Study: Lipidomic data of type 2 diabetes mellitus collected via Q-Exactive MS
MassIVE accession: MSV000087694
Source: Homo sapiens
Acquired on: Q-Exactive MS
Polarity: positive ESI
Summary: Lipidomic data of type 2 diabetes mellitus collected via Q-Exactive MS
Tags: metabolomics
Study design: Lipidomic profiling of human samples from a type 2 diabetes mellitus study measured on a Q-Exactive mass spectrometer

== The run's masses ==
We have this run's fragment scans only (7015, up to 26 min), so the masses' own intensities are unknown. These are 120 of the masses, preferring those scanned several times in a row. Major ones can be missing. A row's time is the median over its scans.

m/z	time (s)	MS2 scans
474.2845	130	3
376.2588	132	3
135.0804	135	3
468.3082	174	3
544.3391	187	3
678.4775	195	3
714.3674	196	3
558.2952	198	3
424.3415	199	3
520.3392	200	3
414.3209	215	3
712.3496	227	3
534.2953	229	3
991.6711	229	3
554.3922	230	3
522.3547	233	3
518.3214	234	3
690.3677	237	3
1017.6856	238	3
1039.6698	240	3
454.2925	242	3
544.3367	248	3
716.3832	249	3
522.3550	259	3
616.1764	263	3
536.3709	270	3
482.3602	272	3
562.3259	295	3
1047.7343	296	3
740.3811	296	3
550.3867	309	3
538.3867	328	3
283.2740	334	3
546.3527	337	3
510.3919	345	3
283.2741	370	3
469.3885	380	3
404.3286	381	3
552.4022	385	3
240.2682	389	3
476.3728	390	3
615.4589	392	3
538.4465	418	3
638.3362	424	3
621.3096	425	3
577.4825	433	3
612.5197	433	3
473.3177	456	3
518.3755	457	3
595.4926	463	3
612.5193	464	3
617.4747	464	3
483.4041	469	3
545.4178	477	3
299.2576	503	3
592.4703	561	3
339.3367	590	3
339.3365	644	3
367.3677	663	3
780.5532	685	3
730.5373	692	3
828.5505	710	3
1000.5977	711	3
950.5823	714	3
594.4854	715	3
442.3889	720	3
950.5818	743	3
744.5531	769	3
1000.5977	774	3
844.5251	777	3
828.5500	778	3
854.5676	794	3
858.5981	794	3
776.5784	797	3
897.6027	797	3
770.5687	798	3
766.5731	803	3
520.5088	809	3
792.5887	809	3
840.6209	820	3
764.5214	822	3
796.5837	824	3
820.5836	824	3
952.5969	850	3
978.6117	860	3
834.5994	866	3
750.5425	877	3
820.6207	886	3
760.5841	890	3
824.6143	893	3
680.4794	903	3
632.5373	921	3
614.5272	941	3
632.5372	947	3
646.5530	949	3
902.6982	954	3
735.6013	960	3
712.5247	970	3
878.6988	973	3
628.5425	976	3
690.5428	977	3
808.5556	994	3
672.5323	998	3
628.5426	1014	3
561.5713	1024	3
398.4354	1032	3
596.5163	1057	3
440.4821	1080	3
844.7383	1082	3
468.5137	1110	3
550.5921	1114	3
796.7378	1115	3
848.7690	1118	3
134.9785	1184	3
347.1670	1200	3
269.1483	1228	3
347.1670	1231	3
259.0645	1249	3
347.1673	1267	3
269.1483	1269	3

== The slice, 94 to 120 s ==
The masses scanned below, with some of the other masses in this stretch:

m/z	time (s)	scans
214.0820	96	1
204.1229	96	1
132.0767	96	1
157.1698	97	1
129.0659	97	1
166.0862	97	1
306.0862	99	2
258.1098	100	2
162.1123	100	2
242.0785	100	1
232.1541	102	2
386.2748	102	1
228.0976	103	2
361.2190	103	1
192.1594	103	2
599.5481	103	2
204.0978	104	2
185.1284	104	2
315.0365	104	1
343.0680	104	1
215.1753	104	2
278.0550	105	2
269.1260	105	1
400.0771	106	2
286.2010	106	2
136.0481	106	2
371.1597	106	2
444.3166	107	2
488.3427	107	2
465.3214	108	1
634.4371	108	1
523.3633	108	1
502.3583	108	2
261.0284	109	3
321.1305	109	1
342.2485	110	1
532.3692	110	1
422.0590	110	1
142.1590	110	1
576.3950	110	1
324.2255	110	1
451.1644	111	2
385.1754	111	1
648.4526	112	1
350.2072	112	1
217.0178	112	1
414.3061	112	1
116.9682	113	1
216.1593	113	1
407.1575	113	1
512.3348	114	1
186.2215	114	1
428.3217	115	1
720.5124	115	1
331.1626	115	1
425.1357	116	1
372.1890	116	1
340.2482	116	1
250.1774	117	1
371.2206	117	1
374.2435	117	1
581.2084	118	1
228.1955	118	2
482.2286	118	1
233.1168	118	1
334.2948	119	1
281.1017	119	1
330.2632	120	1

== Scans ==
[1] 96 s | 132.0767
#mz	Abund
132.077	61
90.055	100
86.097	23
The ion is C4H10N3O2+. Class: Carboxylic acids and derivatives.
Peaks:
- 90.055: C3H8NO2+
- 132.077: C4H10N3O2+ (precursor)

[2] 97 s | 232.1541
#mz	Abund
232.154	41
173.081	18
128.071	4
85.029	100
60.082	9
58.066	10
C11H22NO4, seen as [M]+: CAR 4:0. The spectrum gives chain length, not branching or attachment site.
Peaks:
- 60.082: C3H10N+
- 85.029: C4H5O2+
- 173.081: C8H13O4+
- 232.154: C11H22NO4+ (precursor)

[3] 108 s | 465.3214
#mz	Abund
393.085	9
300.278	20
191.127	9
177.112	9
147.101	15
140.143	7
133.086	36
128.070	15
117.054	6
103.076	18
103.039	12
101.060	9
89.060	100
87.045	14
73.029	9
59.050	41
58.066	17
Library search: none. No formula scored well. Fragments with one fitting formula: 133.086 C6H13O3+, 117.054 C5H9O3+, 103.076 C5H11O2+, 103.039 C4H7O3+, 101.060 C5H9O2+, 89.060 C4H9O2+, 87.045 C4H7O2+, 73.029 C3H5O2+. Often a marker: 133.086 (polyethylene glycol unit), 89.060 (polyethylene glycol unit); isomers are possible.

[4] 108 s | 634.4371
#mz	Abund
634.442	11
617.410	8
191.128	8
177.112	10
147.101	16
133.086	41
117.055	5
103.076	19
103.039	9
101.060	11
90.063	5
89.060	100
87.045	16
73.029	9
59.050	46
Likely formula C29H60O13 ([M+NH4]+, ion C29H64NO13+).
Peaks:
- 59.050: C3H7O+
- 73.029: C3H5O2+
- 87.045: C4H7O2+
- 89.060: C4H9O2+
- 101.060: C5H9O2+
- 103.039: C4H7O3+
- 103.076: C5H11O2+
- 117.055: C5H9O3+
- 133.086: C6H13O3+
- 147.101: C7H15O3+
- 177.112: C8H17O4+
- 191.128: C9H19O4+
- 617.410: C29H61O13+
- 634.442: C29H64NO13+ (precursor)
Ranked candidates for C29H60O13 [M+NH4]+:
- 0.14 CCCCOCCOCCOCCOCCOCCOCCOCCOCCOCCOCCOCCOCCOC
- 0.86 none of these

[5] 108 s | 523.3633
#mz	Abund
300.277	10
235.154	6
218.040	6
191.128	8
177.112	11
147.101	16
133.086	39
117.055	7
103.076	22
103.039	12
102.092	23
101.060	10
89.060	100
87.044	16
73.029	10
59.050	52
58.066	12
Tentative composition C30H51O7+. This spectrum alone may not be enough to confirm it.
Peaks:
- 59.050: C3H7O+
- 73.029: C3H5O2+
- 87.044: C4H7O2+
- 101.060: C5H9O2+
- 103.039: C4H7O3+
- 103.076: C5H11O2+
- 117.055: C5H9O3+
- 147.101: C7H15O3+
- 191.128: C9H19O4+

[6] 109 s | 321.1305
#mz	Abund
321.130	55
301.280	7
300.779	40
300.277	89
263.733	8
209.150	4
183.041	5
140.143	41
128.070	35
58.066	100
Tentative composition C12H26KO7+. Another ion of the same compound would help confirm this. Much of the strong signal is not assigned to this ion.

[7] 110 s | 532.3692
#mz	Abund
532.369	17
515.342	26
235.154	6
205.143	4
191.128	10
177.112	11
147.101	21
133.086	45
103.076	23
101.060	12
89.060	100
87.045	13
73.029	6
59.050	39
Likely formula C24H50O11 ([M+NH4]+, ion C24H54NO11+). Class: Organooxygen compounds.
Peaks:
- 59.050: C3H7O+
- 73.029: C3H5O2+
- 87.045: C4H7O2+
- 89.060: C4H9O2+
- 101.060: C5H9O2+
- 103.076: C5H11O2+
- 133.086: C6H13O3+
- 147.101: C7H15O3+
- 177.112: C8H17O4+
- 191.128: C9H19O4+
- 515.342: C24H51O11+
- 532.369: C24H54NO11+ (precursor)
Ranked candidates for C24H50O11 [M+NH4]+:
- 0.11 COCCOCCOCCOCCOCCOCCOCCOCCOCCOCCOC(C)C
- 0.89 none of these

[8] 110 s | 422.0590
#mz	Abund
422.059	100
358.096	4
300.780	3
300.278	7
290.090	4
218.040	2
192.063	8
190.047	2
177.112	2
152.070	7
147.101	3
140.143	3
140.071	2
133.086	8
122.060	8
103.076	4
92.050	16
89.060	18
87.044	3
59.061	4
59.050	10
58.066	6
Likely formula C16H15F2N3O5S ([M+Na]+, ion C16H15F2N3NaO5S+). Class: Benzimidazoles.
Peaks:
- 58.066: C3H8N+
- 59.050: C3H7O+
- 59.061: C2H7N2+
- 87.044: C4H7O2+
- 89.060: C4H9O2+
- 103.076: C5H11O2+
- 122.060: C7H8NO+
- 133.086: C6H13O3+
- 140.071: C7H10NO2+
- 152.070: C8H10NO2+
- 290.090: C15H13N3NaO2+
- 422.059: C16H15F2N3NaO5S+ (precursor)
Ranked candidates for C16H15F2N3O5S [M+Na]+:
- 0.52 COc1ccnc(CS(=O)(=O)c2nc3ccc(OC(F)F)cc3[nH]2)c1OC
- 0.07 COc1ccnc(CS(=O)(=O)c2nc3ccccc3n2OC(F)F)c1OC
- 0.04 COc1cc[n+]([O-])c(CS(=O)c2nc3ccc(OC(F)F)cc3[nH]2)c1OC
- 0.37 none of these

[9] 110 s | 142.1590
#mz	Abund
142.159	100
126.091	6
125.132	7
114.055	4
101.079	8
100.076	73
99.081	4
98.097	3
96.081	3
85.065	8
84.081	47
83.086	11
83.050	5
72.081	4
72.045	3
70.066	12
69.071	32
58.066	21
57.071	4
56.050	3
The ion is C9H20N+.
Peaks:
- 56.050: C3H6N+
- 57.071: C4H9+
- 58.066: C3H8N+
- 69.071: C5H9+
- 70.066: C4H8N+
- 72.081: C4H10N+
- 83.086: C6H11+
- 84.081: C5H10N+
- 98.097: C6H12N+
- 125.132: C9H17+
- 142.159: C9H20N+ (precursor)

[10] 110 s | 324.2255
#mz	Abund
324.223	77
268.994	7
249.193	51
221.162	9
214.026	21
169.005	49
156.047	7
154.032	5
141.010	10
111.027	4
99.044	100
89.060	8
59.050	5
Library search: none. No formula scored well. Precursor loses C2H5NO2 to 249.193. Fragments with one fitting formula: 99.044 C5H7O2+, 89.060 C4H9O2+.

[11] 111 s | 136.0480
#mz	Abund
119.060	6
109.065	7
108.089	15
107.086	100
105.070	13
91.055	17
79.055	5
Tentative composition C4H7N3NaO+. This scan alone may not settle the call. Much of the strong signal is not assigned to this ion.

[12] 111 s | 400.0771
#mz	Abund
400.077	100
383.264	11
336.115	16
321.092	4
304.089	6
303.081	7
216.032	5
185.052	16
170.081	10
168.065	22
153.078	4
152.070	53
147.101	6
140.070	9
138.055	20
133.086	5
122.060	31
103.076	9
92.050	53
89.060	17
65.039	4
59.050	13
Appears at about the same time as scan 8, and together they fit one molecule, C16H15F2N3O5S, as [M+Na]+ there and [M+H]+ here. [M+H]+ of C16H15F2N3O5S, probably COc1ccnc(CS(=O)(=O)c2nc3ccc(OC(F)F)cc3[nH]2)c1OC. Class: Benzimidazoles.
Peaks:
- 59.050: C3H7O+
- 89.060: C4H9O2+
- 103.076: C5H11O2+
- 122.060: C7H8NO+
- 133.086: C6H13O3+
- 138.055: C7H8NO2+
- 140.070: C7H10NO2+
- 152.070: C8H10NO2+
- 304.089: C15H16N2O3S+•
- 400.077: C16H16F2N3O5S+ (precursor)
Ranked candidates for C16H15F2N3O5S [M+H]+:
- 0.80 COc1ccnc(CS(=O)(=O)c2nc3ccc(OC(F)F)cc3[nH]2)c1OC
- 0.20 none of these

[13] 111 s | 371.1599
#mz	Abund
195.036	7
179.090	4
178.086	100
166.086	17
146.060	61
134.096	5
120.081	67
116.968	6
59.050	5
[M+H]+ of C20H22N2O5; probably COC(=O)NC(Cc1ccccc1)C(=O)NC(Cc1ccccc1)C(=O)O or a near isomer. Class: Carboxylic acids and derivatives.
Peaks:
- 59.050: C3H7O+
- 120.081: C8H10N+
- 134.096: C9H12N+
- 146.060: C9H8NO+
- 166.086: C9H12NO2+
- 178.086: C10H12NO2+

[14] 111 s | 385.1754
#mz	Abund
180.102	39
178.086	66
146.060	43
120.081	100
Tentatively COC(=O)NC(Cc1ccccc1)C(=O)NC(Cc1ccccc1)C(=O)OC or a related isomer (C21H24N2O5, [M+H]+).
Peaks:
- 120.081: C8H10N+
- 146.060: C9H8NO+
- 178.086: C10H12NO2+
- 180.102: C10H14NO2+
Ranked candidates for C21H24N2O5 [M+H]+:
- 0.33 COC(=O)NC(Cc1ccccc1)C(=O)NC(Cc1ccccc1)C(=O)OC
- 0.04 COC(=O)C(Cc1ccccc1)NC(=O)NC(Cc1ccccc1)C(=O)OC
- 0.63 none of these

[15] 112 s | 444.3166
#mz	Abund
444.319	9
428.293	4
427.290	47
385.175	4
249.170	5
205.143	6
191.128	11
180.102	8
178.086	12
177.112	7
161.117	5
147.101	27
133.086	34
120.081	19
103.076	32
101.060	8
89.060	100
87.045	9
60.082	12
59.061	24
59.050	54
Likely formula C20H42O9 ([M+NH4]+, ion C20H46NO9+). Class: Organooxygen compounds.
Peaks:
- 59.050: C3H7O+
- 87.045: C4H7O2+
- 89.060: C4H9O2+
- 101.060: C5H9O2+
- 103.076: C5H11O2+
- 133.086: C6H13O3+
- 147.101: C7H15O3+
- 161.117: C8H17O3+
- 177.112: C8H17O4+
- 178.086: C10H12NO2+
- 180.102: C10H14NO2+
- 191.128: C9H19O4+
- 205.143: C10H21O4+
- 427.290: C20H43O9+
- 444.319: C20H46NO9+ (precursor)

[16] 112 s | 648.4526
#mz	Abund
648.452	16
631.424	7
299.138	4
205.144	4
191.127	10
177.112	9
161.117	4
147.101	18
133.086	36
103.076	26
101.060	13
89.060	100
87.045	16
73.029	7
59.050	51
Likely formula C30H62O13 ([M+NH4]+, ion C30H66NO13+). Class: Organooxygen compounds.
Peaks:
- 59.050: C3H7O+
- 73.029: C3H5O2+
- 87.045: C4H7O2+
- 89.060: C4H9O2+
- 101.060: C5H9O2+
- 103.076: C5H11O2+
- 133.086: C6H13O3+
- 147.101: C7H15O3+
- 161.117: C8H17O3+
- 177.112: C8H17O4+
- 191.127: C9H19O4+
- 205.144: C10H21O4+
- 648.452: C30H66NO13+ (precursor)

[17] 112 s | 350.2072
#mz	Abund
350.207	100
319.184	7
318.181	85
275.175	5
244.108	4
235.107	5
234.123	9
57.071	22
Likely formula C18H27N3O4 ([M+H]+, ion C18H28N3O4+).

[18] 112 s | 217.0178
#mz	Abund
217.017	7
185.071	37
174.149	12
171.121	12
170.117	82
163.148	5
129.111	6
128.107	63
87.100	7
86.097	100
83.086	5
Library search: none. No formula scored well.

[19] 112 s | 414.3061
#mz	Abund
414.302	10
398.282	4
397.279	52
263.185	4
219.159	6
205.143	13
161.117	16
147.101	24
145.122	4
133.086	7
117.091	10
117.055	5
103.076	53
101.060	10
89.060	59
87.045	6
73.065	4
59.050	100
Likely formula C19H40O8 ([M+NH4]+, ion C19H44NO8+). Class: Organooxygen compounds.
Peaks:
- 59.050: C3H7O+
- 73.065: C4H9O+
- 87.045: C4H7O2+
- 89.060: C4H9O2+
- 101.060: C5H9O2+
- 103.076: C5H11O2+
- 117.055: C5H9O3+
- 117.091: C6H13O2+
- 133.086: C6H13O3+
- 145.122: C8H17O2+
- 147.101: C7H15O3+
- 161.117: C8H17O3+
- 205.143: C10H21O4+
Ranked candidates for C19H40O8 [M+NH4]+:
- 0.23 CCCCOCCOCCOCCOCCOCCOCCOCCOC
- 0.77 none of these

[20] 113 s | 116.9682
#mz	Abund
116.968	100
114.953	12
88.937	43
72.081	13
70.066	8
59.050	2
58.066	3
Likely inorganic or metal-containing ion.

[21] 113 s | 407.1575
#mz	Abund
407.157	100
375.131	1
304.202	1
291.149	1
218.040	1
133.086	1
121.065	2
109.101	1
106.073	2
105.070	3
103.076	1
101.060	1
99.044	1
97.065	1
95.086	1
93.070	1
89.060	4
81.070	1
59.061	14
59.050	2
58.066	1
Appears at about the same time as scan 14, and the two masses fit one molecule, C21H24N2O5, as [M+H]+ there and [M+Na]+ here. Tentatively COC(=O)NC(Cc1ccccc1)C(=O)NC(Cc1ccccc1)C(=O)OC or a related isomer (C21H24N2O5, [M+Na]+). Another ion of the same compound would help confirm this.
Peaks:
- 58.066: C3H8N+
- 59.050: C3H7O+
- 59.061: C2H7N2+
- 81.070: C6H9+
- 93.070: C7H9+
- 95.086: C7H11+
- 97.065: C6H9O+
- 99.044: C5H7O2+
- 101.060: C5H9O2+
- 103.076: C5H11O2+
- 105.070: C8H9+
- 109.101: C8H13+
- 121.065: C8H9O+
- 291.149: C19H19N2O+
- 375.131: C20H20N2NaO4+
- 407.157: C21H24N2NaO5+ (precursor)

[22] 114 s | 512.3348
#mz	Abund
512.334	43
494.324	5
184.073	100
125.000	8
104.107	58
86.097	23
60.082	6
Tentatively the lipid LPC 16:0;O (C24H50NO8P, [M+H]+).
Peaks:
- 60.082: C3H10N+
- 86.097: C5H12N+
- 104.107: C5H14NO+
- 125.000: C2H6O4P+
- 184.073: C5H15NO4P+
- 494.324: C24H49NO7P+
- 512.334: C24H51NO8P+ (precursor)

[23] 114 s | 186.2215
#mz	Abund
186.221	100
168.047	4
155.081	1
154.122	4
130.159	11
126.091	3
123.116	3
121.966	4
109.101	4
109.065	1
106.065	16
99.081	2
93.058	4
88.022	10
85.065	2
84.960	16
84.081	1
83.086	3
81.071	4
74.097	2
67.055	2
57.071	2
The ion is C12H28N+.

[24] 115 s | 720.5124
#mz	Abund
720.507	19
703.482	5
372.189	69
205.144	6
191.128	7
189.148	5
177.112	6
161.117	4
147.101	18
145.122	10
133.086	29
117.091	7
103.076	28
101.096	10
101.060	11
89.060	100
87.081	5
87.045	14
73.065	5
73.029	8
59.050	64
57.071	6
Tentative composition C34H74NO14+.
Peaks:
- 57.071: C4H9+
- 59.050: C3H7O+
- 73.029: C3H5O2+
- 73.065: C4H9O+
- 87.045: C4H7O2+
- 87.081: C5H11O+
- 89.060: C4H9O2+
- 101.060: C5H9O2+
- 101.096: C6H13O+
- 103.076: C5H11O2+
- 117.091: C6H13O2+
- 133.086: C6H13O3+
- 145.122: C8H17O2+
- 147.101: C7H15O3+
- 161.117: C8H17O3+
- 191.128: C9H19O4+
- 205.144: C10H21O4+
- 720.507: C34H74NO14+ (precursor)
Ranked candidates for C34H70O14 [M+NH4]+:
- 0.07 CCCCOCCOCCOCCOCCOCCOCCOCCOCCOCCOCCOCCOCCOCCOCCCC (in silico)
- 0.04 CCCCOCCOCC(C)OCC(C)OCC(C)OCC(C)OCCOCCOCCOCCOCCOCCOCCOCCO
- 0.89 none of these

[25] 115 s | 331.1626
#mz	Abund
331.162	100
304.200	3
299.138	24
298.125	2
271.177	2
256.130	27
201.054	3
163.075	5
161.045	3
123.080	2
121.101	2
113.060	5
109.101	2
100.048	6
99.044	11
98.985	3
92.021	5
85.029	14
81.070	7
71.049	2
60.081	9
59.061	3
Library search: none. No formula scored well. Precursor loses CH4O to 299.138, C2H5NO2 to 256.130. Fragments with one fitting formula: 113.060 C6H9O2+, 109.101 C8H13+, 99.044 C5H7O2+, 85.029 C4H5O2+, 81.070 C6H9+, 71.049 C4H7O+. Often a marker: 85.029 (the acylcarnitine marker); isomers are possible.

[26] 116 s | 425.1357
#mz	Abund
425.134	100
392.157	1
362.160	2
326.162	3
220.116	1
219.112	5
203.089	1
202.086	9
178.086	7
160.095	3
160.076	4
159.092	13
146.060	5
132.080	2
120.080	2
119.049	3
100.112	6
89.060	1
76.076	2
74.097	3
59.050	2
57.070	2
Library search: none. No formula scored well. Fragments with one fitting formula: 160.076 C10H10NO+, 159.092 C10H11N2+, 100.112 C6H14N+, 89.060 C4H9O2+, 76.076 C3H10NO+, 74.097 C4H12N+, 59.050 C3H7O+, 57.070 C4H9+. Often a marker: 159.092 (tryptophan immonium); isomers are possible.

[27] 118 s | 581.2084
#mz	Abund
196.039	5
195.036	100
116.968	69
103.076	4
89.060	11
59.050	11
Ion C32H32F3N2O3S+; neutral C32H31F3N2O3S, RDBE 17; structure open.
Peaks:
- 59.050: C3H7O+
- 103.076: C5H11O2+
- 116.968: C3FNOS+•

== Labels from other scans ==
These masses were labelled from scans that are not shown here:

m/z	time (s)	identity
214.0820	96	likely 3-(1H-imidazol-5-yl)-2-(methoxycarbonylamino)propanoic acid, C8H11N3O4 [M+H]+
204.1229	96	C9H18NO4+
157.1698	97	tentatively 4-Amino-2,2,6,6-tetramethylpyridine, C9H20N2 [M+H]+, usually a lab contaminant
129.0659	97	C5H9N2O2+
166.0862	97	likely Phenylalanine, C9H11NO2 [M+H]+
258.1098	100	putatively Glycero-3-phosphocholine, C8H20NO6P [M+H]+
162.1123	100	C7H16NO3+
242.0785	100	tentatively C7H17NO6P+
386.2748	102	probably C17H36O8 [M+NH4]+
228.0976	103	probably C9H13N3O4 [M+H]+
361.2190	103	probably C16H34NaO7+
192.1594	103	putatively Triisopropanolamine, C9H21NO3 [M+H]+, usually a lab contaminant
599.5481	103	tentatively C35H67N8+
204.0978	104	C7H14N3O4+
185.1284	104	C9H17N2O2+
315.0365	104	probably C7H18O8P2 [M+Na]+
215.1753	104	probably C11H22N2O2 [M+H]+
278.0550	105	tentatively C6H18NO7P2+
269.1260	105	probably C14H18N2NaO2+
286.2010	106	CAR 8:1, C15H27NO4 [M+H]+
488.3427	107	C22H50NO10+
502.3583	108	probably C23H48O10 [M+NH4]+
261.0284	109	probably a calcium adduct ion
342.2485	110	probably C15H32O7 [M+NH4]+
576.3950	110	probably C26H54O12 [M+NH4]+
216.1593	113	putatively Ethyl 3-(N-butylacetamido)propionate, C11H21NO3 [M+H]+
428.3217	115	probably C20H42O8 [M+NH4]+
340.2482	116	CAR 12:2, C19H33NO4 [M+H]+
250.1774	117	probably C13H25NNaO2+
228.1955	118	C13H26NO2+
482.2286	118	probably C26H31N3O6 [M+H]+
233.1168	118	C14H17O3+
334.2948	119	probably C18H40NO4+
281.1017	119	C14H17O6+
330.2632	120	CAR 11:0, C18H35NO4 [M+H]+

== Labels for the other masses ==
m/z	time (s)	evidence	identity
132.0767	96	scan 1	C4H10N3O2+
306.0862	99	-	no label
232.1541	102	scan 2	putatively CAR 4:0, C11H22NO4 [M]+
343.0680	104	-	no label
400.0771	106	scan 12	likely COc1ccnc(CS(=O)(=O)c2nc3ccc(OC(F)F)cc3[nH]2)c1OC, C16H15F2N3O5S [M+H]+
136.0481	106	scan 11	tentatively C4H7N3NaO+ (the spectrum may be mixed)
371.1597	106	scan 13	likely COC(=O)NC(Cc1ccccc1)C(=O)NC(Cc1ccccc1)C(=O)O or an isomer, C20H22N2O5 [M+H]+
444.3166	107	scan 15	probably C20H42O9 [M+NH4]+
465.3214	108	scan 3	no label
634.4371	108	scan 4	probably C29H60O13 [M+NH4]+
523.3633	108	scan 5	tentatively C30H51O7+
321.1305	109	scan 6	tentatively C12H26KO7+ (the spectrum may be mixed)
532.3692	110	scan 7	probably C24H50O11 [M+NH4]+
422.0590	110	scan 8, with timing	probably [M+Na]+ of the molecule that gives 400.0771 (C16H15F2N3O5S)
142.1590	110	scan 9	C9H20N+
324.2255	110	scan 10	no label
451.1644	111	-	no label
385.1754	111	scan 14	tentatively COC(=O)NC(Cc1ccccc1)C(=O)NC(Cc1ccccc1)C(=O)OC or an isomer, C21H24N2O5 [M+H]+
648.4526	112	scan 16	probably C30H62O13 [M+NH4]+
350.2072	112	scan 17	probably C18H27N3O4 [M+H]+
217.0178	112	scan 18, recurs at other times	no label (perhaps background, or a peak's tail)
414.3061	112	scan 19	probably C19H40O8 [M+NH4]+
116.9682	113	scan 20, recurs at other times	probably an inorganic or metal-containing ion (perhaps background, or a peak's tail)
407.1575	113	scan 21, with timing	probably [M+Na]+ of the molecule that gives 385.1754 (C21H24N2O5)
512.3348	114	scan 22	tentatively LPC 16:0;O, C24H50NO8P [M+H]+
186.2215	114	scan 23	probably C12H28N+
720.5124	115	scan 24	tentatively C34H74NO14+
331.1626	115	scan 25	no label
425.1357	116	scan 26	no label
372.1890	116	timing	probably [M+Na]+ of the molecule that gives 350.2072 (C18H27N3O4)
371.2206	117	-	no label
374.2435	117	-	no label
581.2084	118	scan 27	C32H32F3N2O3S+

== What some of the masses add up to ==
- At 106 s, 2 masses probably come from one molecule, likely COc1ccnc(CS(=O)(=O)c2nc3ccc(OC(F)F)cc3[nH]2)c1OC (C16H15F2N3O5S): 400.0771 [M+H]+ and 422.0590 [M+Na]+.
- At 111 s, 2 masses probably come from one molecule, tentatively COC(=O)NC(Cc1ccccc1)C(=O)NC(Cc1ccccc1)C(=O)OC or an isomer (C21H24N2O5): 385.1754 [M+H]+ and 407.1575 [M+Na]+.
- At 112 s, 2 masses probably come from one molecule, C18H27N3O4: 350.2072 [M+H]+ and 372.1890 [M+Na]+.